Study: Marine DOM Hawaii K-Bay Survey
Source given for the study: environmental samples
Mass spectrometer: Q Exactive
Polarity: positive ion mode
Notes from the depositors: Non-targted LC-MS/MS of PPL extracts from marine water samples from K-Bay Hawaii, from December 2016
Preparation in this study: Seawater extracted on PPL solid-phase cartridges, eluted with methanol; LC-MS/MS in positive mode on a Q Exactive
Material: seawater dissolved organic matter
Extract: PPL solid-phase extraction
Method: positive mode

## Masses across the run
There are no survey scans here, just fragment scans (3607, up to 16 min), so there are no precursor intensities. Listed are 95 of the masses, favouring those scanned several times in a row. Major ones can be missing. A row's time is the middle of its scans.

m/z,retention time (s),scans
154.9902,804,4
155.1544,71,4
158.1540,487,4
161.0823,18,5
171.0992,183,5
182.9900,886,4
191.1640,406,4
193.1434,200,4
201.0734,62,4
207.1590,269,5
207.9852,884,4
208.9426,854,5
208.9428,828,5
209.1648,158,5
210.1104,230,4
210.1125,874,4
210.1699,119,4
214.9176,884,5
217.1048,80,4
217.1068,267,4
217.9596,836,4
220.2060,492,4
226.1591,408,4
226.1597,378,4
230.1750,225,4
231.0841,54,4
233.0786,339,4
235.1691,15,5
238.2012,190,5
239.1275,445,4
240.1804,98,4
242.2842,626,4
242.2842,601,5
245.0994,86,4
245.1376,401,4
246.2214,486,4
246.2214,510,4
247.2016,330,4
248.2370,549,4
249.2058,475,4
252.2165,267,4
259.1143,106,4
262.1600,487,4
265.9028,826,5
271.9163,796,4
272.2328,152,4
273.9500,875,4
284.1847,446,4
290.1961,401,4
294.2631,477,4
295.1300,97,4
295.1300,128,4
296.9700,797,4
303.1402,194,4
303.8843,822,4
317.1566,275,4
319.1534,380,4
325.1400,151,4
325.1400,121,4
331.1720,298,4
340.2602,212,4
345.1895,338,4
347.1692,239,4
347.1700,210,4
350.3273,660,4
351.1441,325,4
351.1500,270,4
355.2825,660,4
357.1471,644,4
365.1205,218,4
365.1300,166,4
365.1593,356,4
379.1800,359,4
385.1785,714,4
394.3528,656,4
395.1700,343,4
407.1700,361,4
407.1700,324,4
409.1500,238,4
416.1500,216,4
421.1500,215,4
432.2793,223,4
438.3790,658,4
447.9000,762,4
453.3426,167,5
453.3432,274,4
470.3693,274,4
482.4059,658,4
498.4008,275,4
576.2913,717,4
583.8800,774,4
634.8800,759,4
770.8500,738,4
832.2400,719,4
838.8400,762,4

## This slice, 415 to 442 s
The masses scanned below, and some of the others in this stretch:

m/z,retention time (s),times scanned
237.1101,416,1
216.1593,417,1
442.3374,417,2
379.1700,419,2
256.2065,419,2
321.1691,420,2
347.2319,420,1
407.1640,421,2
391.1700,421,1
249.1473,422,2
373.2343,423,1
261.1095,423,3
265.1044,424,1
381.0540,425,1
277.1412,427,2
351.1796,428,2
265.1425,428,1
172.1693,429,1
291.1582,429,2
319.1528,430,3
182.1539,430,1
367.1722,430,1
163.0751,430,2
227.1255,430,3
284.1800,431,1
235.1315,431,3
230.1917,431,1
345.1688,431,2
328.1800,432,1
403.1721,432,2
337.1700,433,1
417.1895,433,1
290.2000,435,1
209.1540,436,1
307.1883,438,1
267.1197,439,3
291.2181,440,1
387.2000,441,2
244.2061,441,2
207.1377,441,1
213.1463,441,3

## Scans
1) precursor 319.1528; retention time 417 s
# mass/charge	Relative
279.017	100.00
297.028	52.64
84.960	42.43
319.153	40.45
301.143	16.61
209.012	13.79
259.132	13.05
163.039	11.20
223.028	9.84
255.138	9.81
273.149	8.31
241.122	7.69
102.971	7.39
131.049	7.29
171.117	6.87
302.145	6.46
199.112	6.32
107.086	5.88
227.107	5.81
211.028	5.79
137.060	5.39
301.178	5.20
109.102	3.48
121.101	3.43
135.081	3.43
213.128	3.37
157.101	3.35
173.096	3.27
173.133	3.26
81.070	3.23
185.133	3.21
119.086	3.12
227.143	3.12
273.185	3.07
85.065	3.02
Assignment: C18H23O5+; most likely C18H22O5 as [M+H]+. No structure assigned. Some main peaks are unassigned, so the spectrum may be mixed.

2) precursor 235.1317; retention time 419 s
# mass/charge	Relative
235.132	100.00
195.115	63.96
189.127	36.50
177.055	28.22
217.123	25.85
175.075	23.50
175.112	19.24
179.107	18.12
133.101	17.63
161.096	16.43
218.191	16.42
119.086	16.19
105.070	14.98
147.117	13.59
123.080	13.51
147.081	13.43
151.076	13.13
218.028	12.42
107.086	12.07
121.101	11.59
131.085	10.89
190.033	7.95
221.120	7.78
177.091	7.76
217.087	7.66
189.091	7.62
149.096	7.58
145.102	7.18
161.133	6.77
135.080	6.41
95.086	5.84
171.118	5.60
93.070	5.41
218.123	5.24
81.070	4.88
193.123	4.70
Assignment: Tentative composition C14H19O3+. This scan alone may not settle the call. Estimated probability 0.88.
Peak assignments: 81.070: C6H9+; 93.070: C7H9+; 95.086: C7H11+; 105.070: C8H9+; 107.086: C8H11+; 119.086: C9H11+; 121.101: C9H13+; 123.080: C8H11O+; 131.085: C10H11+; 133.101: C10H13+; 135.080: C9H11O+; 145.102: C11H13+ loss of C3H6O3; 147.081: C10H11O+ loss of C4H8O2; 147.117: C11H15+ loss of C3H4O3; 149.096: C10H13O+ loss of C4H6O2; 151.076: C9H11O2+ loss of C5H8O; 161.096: C11H13O+ loss of C3H6O2; 161.133: C12H17+ loss of C2H2O3; 171.118: C13H15+ loss of CH2O2 + H2O; 175.075: C11H11O2+ loss of C3H8O; 175.112: C12H15O+ loss of C2H4O2; 177.055: C10H9O3+ loss of C4H10; 177.091: C11H13O2+ loss of C3H6O; 179.107: C11H15O2+ loss of C3H4O; 189.091: C12H13O2+ loss of C2H6O; 189.127: C13H17O+ loss of CH2O2; 193.123: C12H17O2+ loss of C2H2O; 217.123: C14H17O2+ loss of H2O; 235.132: precursor

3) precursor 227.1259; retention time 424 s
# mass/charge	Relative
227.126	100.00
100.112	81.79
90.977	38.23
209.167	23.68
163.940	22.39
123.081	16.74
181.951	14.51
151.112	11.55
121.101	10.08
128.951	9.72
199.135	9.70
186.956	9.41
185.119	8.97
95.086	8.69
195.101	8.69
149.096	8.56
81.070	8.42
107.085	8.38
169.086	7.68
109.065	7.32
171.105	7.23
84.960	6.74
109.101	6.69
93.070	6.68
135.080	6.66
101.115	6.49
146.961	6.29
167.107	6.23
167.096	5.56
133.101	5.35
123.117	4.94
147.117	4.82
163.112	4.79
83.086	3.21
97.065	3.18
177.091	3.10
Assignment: Small ions: 133.101 C10H13+, 123.117 C9H15+, 121.101 C9H13+, 109.101 C8H13+, 107.085 C8H11+, 95.086 C7H11+, 93.070 C7H9+.

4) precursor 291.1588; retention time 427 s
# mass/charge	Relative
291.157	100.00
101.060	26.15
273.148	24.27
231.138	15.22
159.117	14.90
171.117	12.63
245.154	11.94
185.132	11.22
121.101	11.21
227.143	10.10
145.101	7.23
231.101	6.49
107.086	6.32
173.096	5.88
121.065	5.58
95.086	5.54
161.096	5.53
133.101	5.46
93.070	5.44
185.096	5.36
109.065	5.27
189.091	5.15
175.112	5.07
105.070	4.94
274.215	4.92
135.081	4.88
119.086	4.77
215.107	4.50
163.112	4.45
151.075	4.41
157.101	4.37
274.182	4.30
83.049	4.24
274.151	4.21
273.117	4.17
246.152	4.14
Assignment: Ion formula C17H23O4+; adduct and structure open. Estimated probability 0.99.
Peak assignments: 83.049: C5H7O+; 93.070: C7H9+; 95.086: C7H11+; 101.060: C5H9O2+; 105.070: C8H9+; 107.086: C8H11+; 109.065: C7H9O+; 119.086: C9H11+; 121.065: C8H9O+; 121.101: C9H13+; 133.101: C10H13+; 135.081: C9H11O+; 145.101: C11H13+; 151.075: C9H11O2+; 157.101: C12H13+; 159.117: C12H15+; 161.096: C11H13O+; 163.112: C11H15O+; 171.117: C13H15+; 173.096: C12H13O+; 175.112: C12H15O+; 185.096: C13H13O+; 185.132: C14H17+; 189.091: C12H13O2+; 215.107: C14H15O2+ loss of C3H8O2; 227.143: C16H19O+ loss of CH2O2 + H2O; 231.101: C14H15O3+ loss of C3H8O; 231.138: C15H19O2+ loss of C2H4O2; 245.154: C16H21O2+ loss of CH2O2; 273.148: C17H21O3+ loss of H2O; 291.157: precursor

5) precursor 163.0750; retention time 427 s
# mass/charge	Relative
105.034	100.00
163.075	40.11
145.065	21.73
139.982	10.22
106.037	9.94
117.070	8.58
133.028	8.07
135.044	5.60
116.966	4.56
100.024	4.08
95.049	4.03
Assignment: Ion formula C10H11O2+; adduct and structure open. Estimated probability 1.00.
Peak assignments: 95.049: C6H7O+ loss of C4H4O; 105.034: C7H5O+ loss of C3H6O; 117.070: C9H9+ loss of CH2O2; 133.028: C8H5O2+ loss of C2H6; 135.044: C8H7O2+ loss of C2H4; 145.065: C10H9O+ loss of H2O; 163.075: precursor

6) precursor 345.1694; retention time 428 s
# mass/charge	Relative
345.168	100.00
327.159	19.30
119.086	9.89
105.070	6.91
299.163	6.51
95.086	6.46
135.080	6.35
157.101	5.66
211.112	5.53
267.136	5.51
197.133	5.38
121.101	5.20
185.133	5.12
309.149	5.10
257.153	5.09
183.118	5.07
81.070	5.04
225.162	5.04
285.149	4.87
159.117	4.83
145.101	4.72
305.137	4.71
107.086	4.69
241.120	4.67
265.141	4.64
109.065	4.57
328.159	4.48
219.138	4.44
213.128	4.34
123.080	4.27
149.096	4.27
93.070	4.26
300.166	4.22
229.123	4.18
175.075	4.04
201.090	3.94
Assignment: Ion formula C20H25O5+; adduct and structure open. Estimated probability 0.99.
Peak assignments: 81.070: C6H9+; 93.070: C7H9+; 95.086: C7H11+; 105.070: C8H9+; 107.086: C8H11+; 109.065: C7H9O+; 119.086: C9H11+; 121.101: C9H13+; 123.080: C8H11O+; 135.080: C9H11O+; 145.101: C11H13+; 149.096: C10H13O+; 157.101: C12H13+; 159.117: C12H15+; 175.075: C11H11O2+; 183.118: C14H15+; 185.133: C14H17+; 197.133: C15H17+; 201.090: C13H13O2+; 211.112: C15H15O+; 213.128: C15H17O+; 219.138: C14H19O2+; 225.162: C17H21+; 229.123: C15H17O2+; 257.153: C17H21O2+ loss of C3H4O3; 285.149: C18H21O3+ loss of C2H4O2; 299.163: C19H23O3+ loss of CH2O2; 305.137: C17H21O5+ loss of C3H4; 309.149: C20H21O3+ loss of 2 H2O; 327.159: C20H23O4+ loss of H2O; 345.168: precursor

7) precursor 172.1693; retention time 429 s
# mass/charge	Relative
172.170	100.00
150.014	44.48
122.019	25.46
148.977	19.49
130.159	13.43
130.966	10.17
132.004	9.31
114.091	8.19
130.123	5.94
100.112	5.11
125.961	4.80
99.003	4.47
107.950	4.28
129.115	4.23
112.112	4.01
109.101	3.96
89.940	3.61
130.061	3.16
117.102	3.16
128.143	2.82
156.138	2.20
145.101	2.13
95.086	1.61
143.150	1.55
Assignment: Tentative composition C10H22NO+.

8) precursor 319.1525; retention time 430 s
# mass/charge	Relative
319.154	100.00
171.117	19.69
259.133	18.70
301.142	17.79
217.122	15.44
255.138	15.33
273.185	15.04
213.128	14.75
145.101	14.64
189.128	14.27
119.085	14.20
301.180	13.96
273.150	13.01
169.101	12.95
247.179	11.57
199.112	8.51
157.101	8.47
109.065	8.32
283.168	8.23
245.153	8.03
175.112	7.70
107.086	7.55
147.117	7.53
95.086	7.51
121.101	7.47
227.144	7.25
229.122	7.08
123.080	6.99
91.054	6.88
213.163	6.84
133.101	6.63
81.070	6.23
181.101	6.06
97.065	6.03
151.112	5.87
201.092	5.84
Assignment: Tentative composition C18H23O5+. Estimated probability 0.80.
Peak assignments: 81.070: C6H9+; 91.054: C7H7+; 95.086: C7H11+; 97.065: C6H9O+; 107.086: C8H11+; 109.065: C7H9O+; 119.085: C9H11+; 121.101: C9H13+; 123.080: C8H11O+; 133.101: C10H13+; 145.101: C11H13+; 147.117: C11H15+; 151.112: C10H15O+; 157.101: C12H13+; 169.101: C13H13+; 171.117: C13H15+; 175.112: C12H15O+; 181.101: C14H13+; 189.128: C13H17O+; 199.112: C14H15O+; 201.092: C13H13O2+; 213.128: C15H17O+; 213.163: C16H21+; 217.122: C14H17O2+; 227.144: C16H19O+ loss of C2H4O4; 229.122: C15H17O2+ loss of C3H6O3; 245.153: C16H21O2+ loss of C2H2O3; 255.138: C17H19O2+ loss of CH2O2 + H2O; 259.133: C16H19O3+ loss of C2H4O2; 273.150: C17H21O3+ loss of CH2O2; 301.142: C18H21O4+ loss of H2O; 319.154: precursor

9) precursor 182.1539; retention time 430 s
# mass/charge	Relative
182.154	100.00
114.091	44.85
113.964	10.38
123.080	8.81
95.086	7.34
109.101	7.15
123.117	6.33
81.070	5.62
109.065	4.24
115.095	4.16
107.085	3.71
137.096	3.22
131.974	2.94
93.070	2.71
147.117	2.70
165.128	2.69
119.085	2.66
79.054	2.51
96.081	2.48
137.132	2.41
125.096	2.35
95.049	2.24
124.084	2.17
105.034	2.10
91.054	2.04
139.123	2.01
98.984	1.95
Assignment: C11H20NO+; most likely C11H19NO as [M+H]+. No structure assigned. Estimated probability 0.85.
Peak assignments: 79.054: C6H7+; 81.070: C6H9+; 91.054: C7H7+; 93.070: C7H9+ loss of C4H11NO; 95.049: C6H7O+ loss of C5H13N; 95.086: C7H11+ loss of C4H9NO; 96.081: C6H10N+ loss of C5H10O; 107.085: C8H11+ loss of C3H9NO; 109.065: C7H9O+ loss of C4H11N; 109.101: C8H13+ loss of C3H7NO; 114.091: C6H12NO+ loss of C5H8; 119.085: C9H11+; 123.080: C8H11O+ loss of C3H9N; 123.117: C9H15+ loss of C2H5NO; 125.096: C8H13O+ loss of C3H7N; 137.096: C9H13O+ loss of C2H7N; 137.132: C10H17+ loss of CH3NO; 147.117: C11H15+ loss of H2O + NH3; 165.128: C11H17O+ loss of NH3; 182.154: precursor

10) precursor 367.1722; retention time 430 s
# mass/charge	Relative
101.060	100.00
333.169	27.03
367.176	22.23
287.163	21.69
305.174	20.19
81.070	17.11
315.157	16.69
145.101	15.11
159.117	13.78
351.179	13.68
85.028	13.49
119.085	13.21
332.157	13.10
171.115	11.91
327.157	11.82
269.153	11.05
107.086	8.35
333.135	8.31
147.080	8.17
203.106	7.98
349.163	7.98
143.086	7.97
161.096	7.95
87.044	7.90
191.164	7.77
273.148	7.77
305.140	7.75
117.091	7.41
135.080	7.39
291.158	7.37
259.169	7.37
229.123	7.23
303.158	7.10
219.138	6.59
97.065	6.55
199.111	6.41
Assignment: Tentative composition C17H28NaO7+. Estimated probability 0.51.
Peak assignments: 81.070: C6H9+; 85.028: C4H5O2+; 87.044: C4H7O2+; 97.065: C6H9O+; 101.060: C5H9O2+; 107.086: C8H11+; 117.091: C6H13O2+; 119.085: C9H11+; 135.080: C9H11O+; 143.086: C11H11+; 145.101: C11H13+; 147.080: C10H11O+; 159.117: C12H15+; 161.096: C11H13O+; 191.164: C10H23O3+; 199.111: C14H15O+; 219.138: C14H19O2+; 229.123: C15H17O2+; 259.169: C15H24NaO2+; 287.163: C16H24NaO3+ loss of CH4O4; 303.158: C16H24NaO4+ loss of CH2O2 + H2O; 305.174: C16H26NaO4+ loss of CH2O3; 349.163: C17H26NaO6+ loss of H2O; 367.176: precursor

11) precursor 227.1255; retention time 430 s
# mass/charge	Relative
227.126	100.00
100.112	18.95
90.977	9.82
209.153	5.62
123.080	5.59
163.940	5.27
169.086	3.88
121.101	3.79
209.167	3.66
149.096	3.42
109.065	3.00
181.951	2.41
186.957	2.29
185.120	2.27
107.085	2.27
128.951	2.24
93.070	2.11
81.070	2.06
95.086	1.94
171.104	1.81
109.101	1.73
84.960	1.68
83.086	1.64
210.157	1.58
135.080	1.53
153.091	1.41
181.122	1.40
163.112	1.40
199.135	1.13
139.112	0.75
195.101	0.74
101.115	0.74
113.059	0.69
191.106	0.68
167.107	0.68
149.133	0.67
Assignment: Reads as inorganic or metal-containing ion. This scan alone may not settle the call. Estimated probability 0.76.

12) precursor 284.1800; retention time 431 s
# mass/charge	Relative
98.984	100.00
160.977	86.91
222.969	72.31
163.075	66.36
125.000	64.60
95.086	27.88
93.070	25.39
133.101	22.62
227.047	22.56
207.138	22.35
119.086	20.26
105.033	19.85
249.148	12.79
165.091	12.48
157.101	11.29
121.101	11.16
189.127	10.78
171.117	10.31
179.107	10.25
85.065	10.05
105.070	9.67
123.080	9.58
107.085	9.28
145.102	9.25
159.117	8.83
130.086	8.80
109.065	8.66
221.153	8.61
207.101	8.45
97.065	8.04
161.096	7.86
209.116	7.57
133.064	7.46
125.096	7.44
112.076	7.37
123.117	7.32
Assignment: Small ions: 133.101 C10H13+, 123.117 C9H15+, 121.101 C9H13+, 119.086 C9H11+, 107.085 C8H11+, 105.070 C8H9+, 97.065 C6H9O+, 95.086 C7H11+, 93.070 C7H9+.

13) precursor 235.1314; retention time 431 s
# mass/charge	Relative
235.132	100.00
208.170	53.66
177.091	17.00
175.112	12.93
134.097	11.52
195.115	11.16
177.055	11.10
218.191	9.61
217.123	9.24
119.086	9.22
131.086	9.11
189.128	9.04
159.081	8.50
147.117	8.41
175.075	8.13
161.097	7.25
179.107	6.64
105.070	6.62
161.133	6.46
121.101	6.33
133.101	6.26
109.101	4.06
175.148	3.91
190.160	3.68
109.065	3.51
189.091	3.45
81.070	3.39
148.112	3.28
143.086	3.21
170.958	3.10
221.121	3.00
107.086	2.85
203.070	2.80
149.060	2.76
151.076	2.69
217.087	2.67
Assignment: Tentative composition C14H19O3+. Estimated probability 0.72.
Peak assignments: 81.070: C6H9+; 105.070: C8H9+; 107.086: C8H11+; 109.065: C7H9O+; 109.101: C8H13+; 119.086: C9H11+; 121.101: C9H13+; 131.086: C10H11+; 133.101: C10H13+; 143.086: C11H11+ loss of C3H8O3; 147.117: C11H15+ loss of C3H4O3; 149.060: C9H9O2+ loss of C5H10O; 151.076: C9H11O2+ loss of C5H8O; 159.081: C11H11O+ loss of C3H8O2; 161.097: C11H13O+ loss of C3H6O2; 161.133: C12H17+ loss of C2H2O3; 175.075: C11H11O2+ loss of C3H8O; 175.112: C12H15O+ loss of C2H4O2; 177.055: C10H9O3+ loss of C4H10; 177.091: C11H13O2+ loss of C3H6O; 179.107: C11H15O2+ loss of C3H4O; 189.091: C12H13O2+ loss of C2H6O; 189.128: C13H17O+ loss of CH2O2; 217.123: C14H17O2+ loss of H2O; 235.132: precursor

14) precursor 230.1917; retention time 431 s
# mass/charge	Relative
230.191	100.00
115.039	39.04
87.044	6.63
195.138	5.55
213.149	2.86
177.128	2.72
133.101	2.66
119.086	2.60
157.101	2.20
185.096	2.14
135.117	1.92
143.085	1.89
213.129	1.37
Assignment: Small ions: 157.101 C12H13+, 133.101 C10H13+, 119.086 C9H11+.

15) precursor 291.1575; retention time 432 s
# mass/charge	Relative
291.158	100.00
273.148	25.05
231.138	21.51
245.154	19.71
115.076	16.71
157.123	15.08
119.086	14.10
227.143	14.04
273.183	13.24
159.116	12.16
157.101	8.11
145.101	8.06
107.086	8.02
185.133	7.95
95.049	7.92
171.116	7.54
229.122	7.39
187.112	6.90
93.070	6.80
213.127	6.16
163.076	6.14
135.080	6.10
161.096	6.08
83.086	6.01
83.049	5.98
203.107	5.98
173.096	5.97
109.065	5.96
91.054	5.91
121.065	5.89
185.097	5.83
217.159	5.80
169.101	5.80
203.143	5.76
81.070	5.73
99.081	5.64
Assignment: Tentative composition C17H23O4+. Estimated probability 0.68.
Peak assignments: 81.070: C6H9+; 83.049: C5H7O+; 83.086: C6H11+; 91.054: C7H7+; 93.070: C7H9+; 95.049: C6H7O+; 99.081: C6H11O+; 107.086: C8H11+; 109.065: C7H9O+; 115.076: C6H11O2+; 119.086: C9H11+; 121.065: C8H9O+; 135.080: C9H11O+; 145.101: C11H13+; 157.101: C12H13+; 157.123: C9H17O2+; 159.116: C12H15+; 161.096: C11H13O+; 163.076: C10H11O2+; 169.101: C13H13+; 171.116: C13H15+; 173.096: C12H13O+; 185.097: C13H13O+; 185.133: C14H17+; 187.112: C13H15O+; 203.107: C13H15O2+ loss of C4H8O2; 203.143: C14H19O+ loss of C3H4O3; 213.127: C15H17O+ loss of C2H6O3; 217.159: C15H21O+ loss of C2H2O3; 227.143: C16H19O+ loss of CH2O2 + H2O; 229.122: C15H17O2+ loss of C2H6O2; 231.138: C15H19O2+ loss of C2H4O2; 245.154: C16H21O2+ loss of CH2O2; 273.148: C17H21O3+ loss of H2O; 291.158: precursor

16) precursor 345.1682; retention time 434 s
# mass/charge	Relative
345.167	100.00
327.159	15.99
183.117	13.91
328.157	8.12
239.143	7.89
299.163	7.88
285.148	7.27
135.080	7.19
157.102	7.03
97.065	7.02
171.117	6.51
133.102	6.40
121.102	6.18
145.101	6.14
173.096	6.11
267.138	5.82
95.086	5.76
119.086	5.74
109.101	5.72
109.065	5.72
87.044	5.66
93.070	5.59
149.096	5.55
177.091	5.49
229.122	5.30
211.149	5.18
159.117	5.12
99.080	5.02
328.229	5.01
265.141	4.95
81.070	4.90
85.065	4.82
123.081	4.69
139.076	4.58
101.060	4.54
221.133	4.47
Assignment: Ion formula C20H25O5+; adduct and structure open. This scan alone may not settle the call. Estimated probability 0.94.
Peak assignments: 81.070: C6H9+; 85.065: C5H9O+; 87.044: C4H7O2+; 93.070: C7H9+; 95.086: C7H11+; 97.065: C6H9O+; 99.080: C6H11O+; 101.060: C5H9O2+; 109.065: C7H9O+; 109.101: C8H13+; 119.086: C9H11+; 121.102: C9H13+; 123.081: C8H11O+; 133.102: C10H13+; 135.080: C9H11O+; 139.076: C8H11O2+; 145.101: C11H13+; 149.096: C10H13O+; 157.102: C12H13+; 159.117: C12H15+; 171.117: C13H15+; 173.096: C12H13O+; 177.091: C11H13O2+; 183.117: C14H15+; 211.149: C16H19+; 221.133: C17H17+; 229.122: C15H17O2+; 239.143: C17H19O+; 267.138: C18H19O2+ loss of C2H6O3; 285.148: C18H21O3+ loss of C2H4O2; 299.163: C19H23O3+ loss of CH2O2; 327.159: C20H23O4+ loss of H2O; 345.167: precursor

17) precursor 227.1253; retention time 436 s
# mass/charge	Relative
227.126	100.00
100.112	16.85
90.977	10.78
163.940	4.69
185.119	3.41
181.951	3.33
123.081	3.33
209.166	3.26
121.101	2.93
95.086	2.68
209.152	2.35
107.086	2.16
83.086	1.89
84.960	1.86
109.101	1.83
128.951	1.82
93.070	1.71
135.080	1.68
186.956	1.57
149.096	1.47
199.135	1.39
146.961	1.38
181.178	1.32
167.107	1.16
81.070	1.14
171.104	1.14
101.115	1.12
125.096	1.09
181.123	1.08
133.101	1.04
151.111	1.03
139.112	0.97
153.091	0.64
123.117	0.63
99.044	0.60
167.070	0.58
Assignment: Tentative composition C10H20NaO4+. This spectrum alone may not be enough to confirm it.

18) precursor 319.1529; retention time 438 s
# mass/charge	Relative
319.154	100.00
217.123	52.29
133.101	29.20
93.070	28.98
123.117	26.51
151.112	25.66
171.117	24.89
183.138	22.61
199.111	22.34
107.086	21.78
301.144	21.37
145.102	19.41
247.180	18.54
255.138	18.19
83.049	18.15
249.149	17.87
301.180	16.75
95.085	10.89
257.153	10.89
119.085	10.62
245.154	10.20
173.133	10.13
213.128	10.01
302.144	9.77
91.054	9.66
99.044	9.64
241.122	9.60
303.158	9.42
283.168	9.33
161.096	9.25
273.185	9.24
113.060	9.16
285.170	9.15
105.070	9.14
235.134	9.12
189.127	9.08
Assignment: Ion formula C18H23O5+; adduct and structure open. Estimated probability 0.92.
Peak assignments: 83.049: C5H7O+; 91.054: C7H7+; 93.070: C7H9+; 95.085: C7H11+; 99.044: C5H7O2+; 105.070: C8H9+; 107.086: C8H11+; 113.060: C6H9O2+; 119.085: C9H11+; 123.117: C9H15+; 133.101: C10H13+; 145.102: C11H13+; 151.112: C10H15O+; 161.096: C11H13O+; 171.117: C13H15+; 173.133: C13H17+; 183.138: C11H19O2+; 189.127: C13H17O+; 199.111: C14H15O+; 213.128: C15H17O+; 217.123: C14H17O2+; 235.134: C14H19O3+ loss of C4H4O2; 241.122: C16H17O2+ loss of C2H6O3; 245.154: C16H21O2+ loss of C2H2O3; 249.149: C15H21O3+ loss of C3H2O2; 255.138: C17H19O2+ loss of CH2O2 + H2O; 257.153: C17H21O2+ loss of CH2O3; 301.144: C18H21O4+ loss of H2O; 319.154: precursor

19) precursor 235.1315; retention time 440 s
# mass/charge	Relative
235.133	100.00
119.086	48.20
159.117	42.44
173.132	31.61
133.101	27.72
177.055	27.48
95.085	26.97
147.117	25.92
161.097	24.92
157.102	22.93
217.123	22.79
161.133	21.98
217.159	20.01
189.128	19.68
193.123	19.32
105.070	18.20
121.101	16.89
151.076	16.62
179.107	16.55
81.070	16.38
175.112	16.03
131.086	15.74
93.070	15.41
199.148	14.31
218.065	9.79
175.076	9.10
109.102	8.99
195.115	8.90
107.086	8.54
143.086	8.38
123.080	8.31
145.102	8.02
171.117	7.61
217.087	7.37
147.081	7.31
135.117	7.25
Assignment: Ion formula C14H19O3+; adduct and structure open. Estimated probability 1.00.
Peak assignments: 81.070: C6H9+; 93.070: C7H9+; 95.085: C7H11+; 105.070: C8H9+; 107.086: C8H11+; 109.102: C8H13+; 119.086: C9H11+; 121.101: C9H13+; 123.080: C8H11O+; 131.086: C10H11+; 133.101: C10H13+; 135.117: C10H15+; 143.086: C11H11+ loss of C3H8O3; 145.102: C11H13+ loss of C3H6O3; 147.081: C10H11O+ loss of C4H8O2; 147.117: C11H15+ loss of C3H4O3; 151.076: C9H11O2+ loss of C5H8O; 157.102: C12H13+ loss of C2H6O3; 159.117: C12H15+ loss of C2H4O3; 161.097: C11H13O+ loss of C3H6O2; 161.133: C12H17+ loss of C2H2O3; 171.117: C13H15+ loss of CH2O2 + H2O; 173.132: C13H17+ loss of CH2O3; 175.076: C11H11O2+ loss of C3H8O; 175.112: C12H15O+ loss of C2H4O2; 177.055: C10H9O3+ loss of C4H10; 179.107: C11H15O2+ loss of C3H4O; 189.128: C13H17O+ loss of CH2O2; 193.123: C12H17O2+ loss of C2H2O; 217.123: C14H17O2+ loss of H2O; 235.133: precursor

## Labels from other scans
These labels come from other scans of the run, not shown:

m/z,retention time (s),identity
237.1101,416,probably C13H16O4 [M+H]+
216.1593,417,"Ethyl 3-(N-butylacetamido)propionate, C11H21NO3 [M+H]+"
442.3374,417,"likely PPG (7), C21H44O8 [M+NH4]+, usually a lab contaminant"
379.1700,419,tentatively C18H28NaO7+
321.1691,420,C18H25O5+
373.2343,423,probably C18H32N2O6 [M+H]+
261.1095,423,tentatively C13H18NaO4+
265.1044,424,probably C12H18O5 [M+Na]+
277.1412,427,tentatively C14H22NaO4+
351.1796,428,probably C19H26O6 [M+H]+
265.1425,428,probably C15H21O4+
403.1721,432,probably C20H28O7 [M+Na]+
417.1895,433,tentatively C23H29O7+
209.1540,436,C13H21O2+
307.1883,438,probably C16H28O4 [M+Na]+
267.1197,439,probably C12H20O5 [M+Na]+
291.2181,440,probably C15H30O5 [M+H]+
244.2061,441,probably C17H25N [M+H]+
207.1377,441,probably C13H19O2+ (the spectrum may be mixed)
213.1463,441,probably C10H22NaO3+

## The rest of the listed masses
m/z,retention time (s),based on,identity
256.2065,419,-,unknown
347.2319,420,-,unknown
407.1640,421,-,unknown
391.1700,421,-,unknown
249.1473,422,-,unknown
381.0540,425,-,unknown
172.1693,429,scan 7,tentatively C10H22NO+
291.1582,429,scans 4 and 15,C17H23O4+
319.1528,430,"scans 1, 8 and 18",probably C18H22O5 [M+H]+ (the spectrum may be mixed)
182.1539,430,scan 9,probably C11H19NO [M+H]+
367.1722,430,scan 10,tentatively C17H28NaO7+
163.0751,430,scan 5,C10H11O2+
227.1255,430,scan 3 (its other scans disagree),unknown
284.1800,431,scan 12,unknown
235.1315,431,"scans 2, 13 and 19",tentatively C14H19O3+
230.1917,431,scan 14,unknown
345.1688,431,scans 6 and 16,C20H25O5+
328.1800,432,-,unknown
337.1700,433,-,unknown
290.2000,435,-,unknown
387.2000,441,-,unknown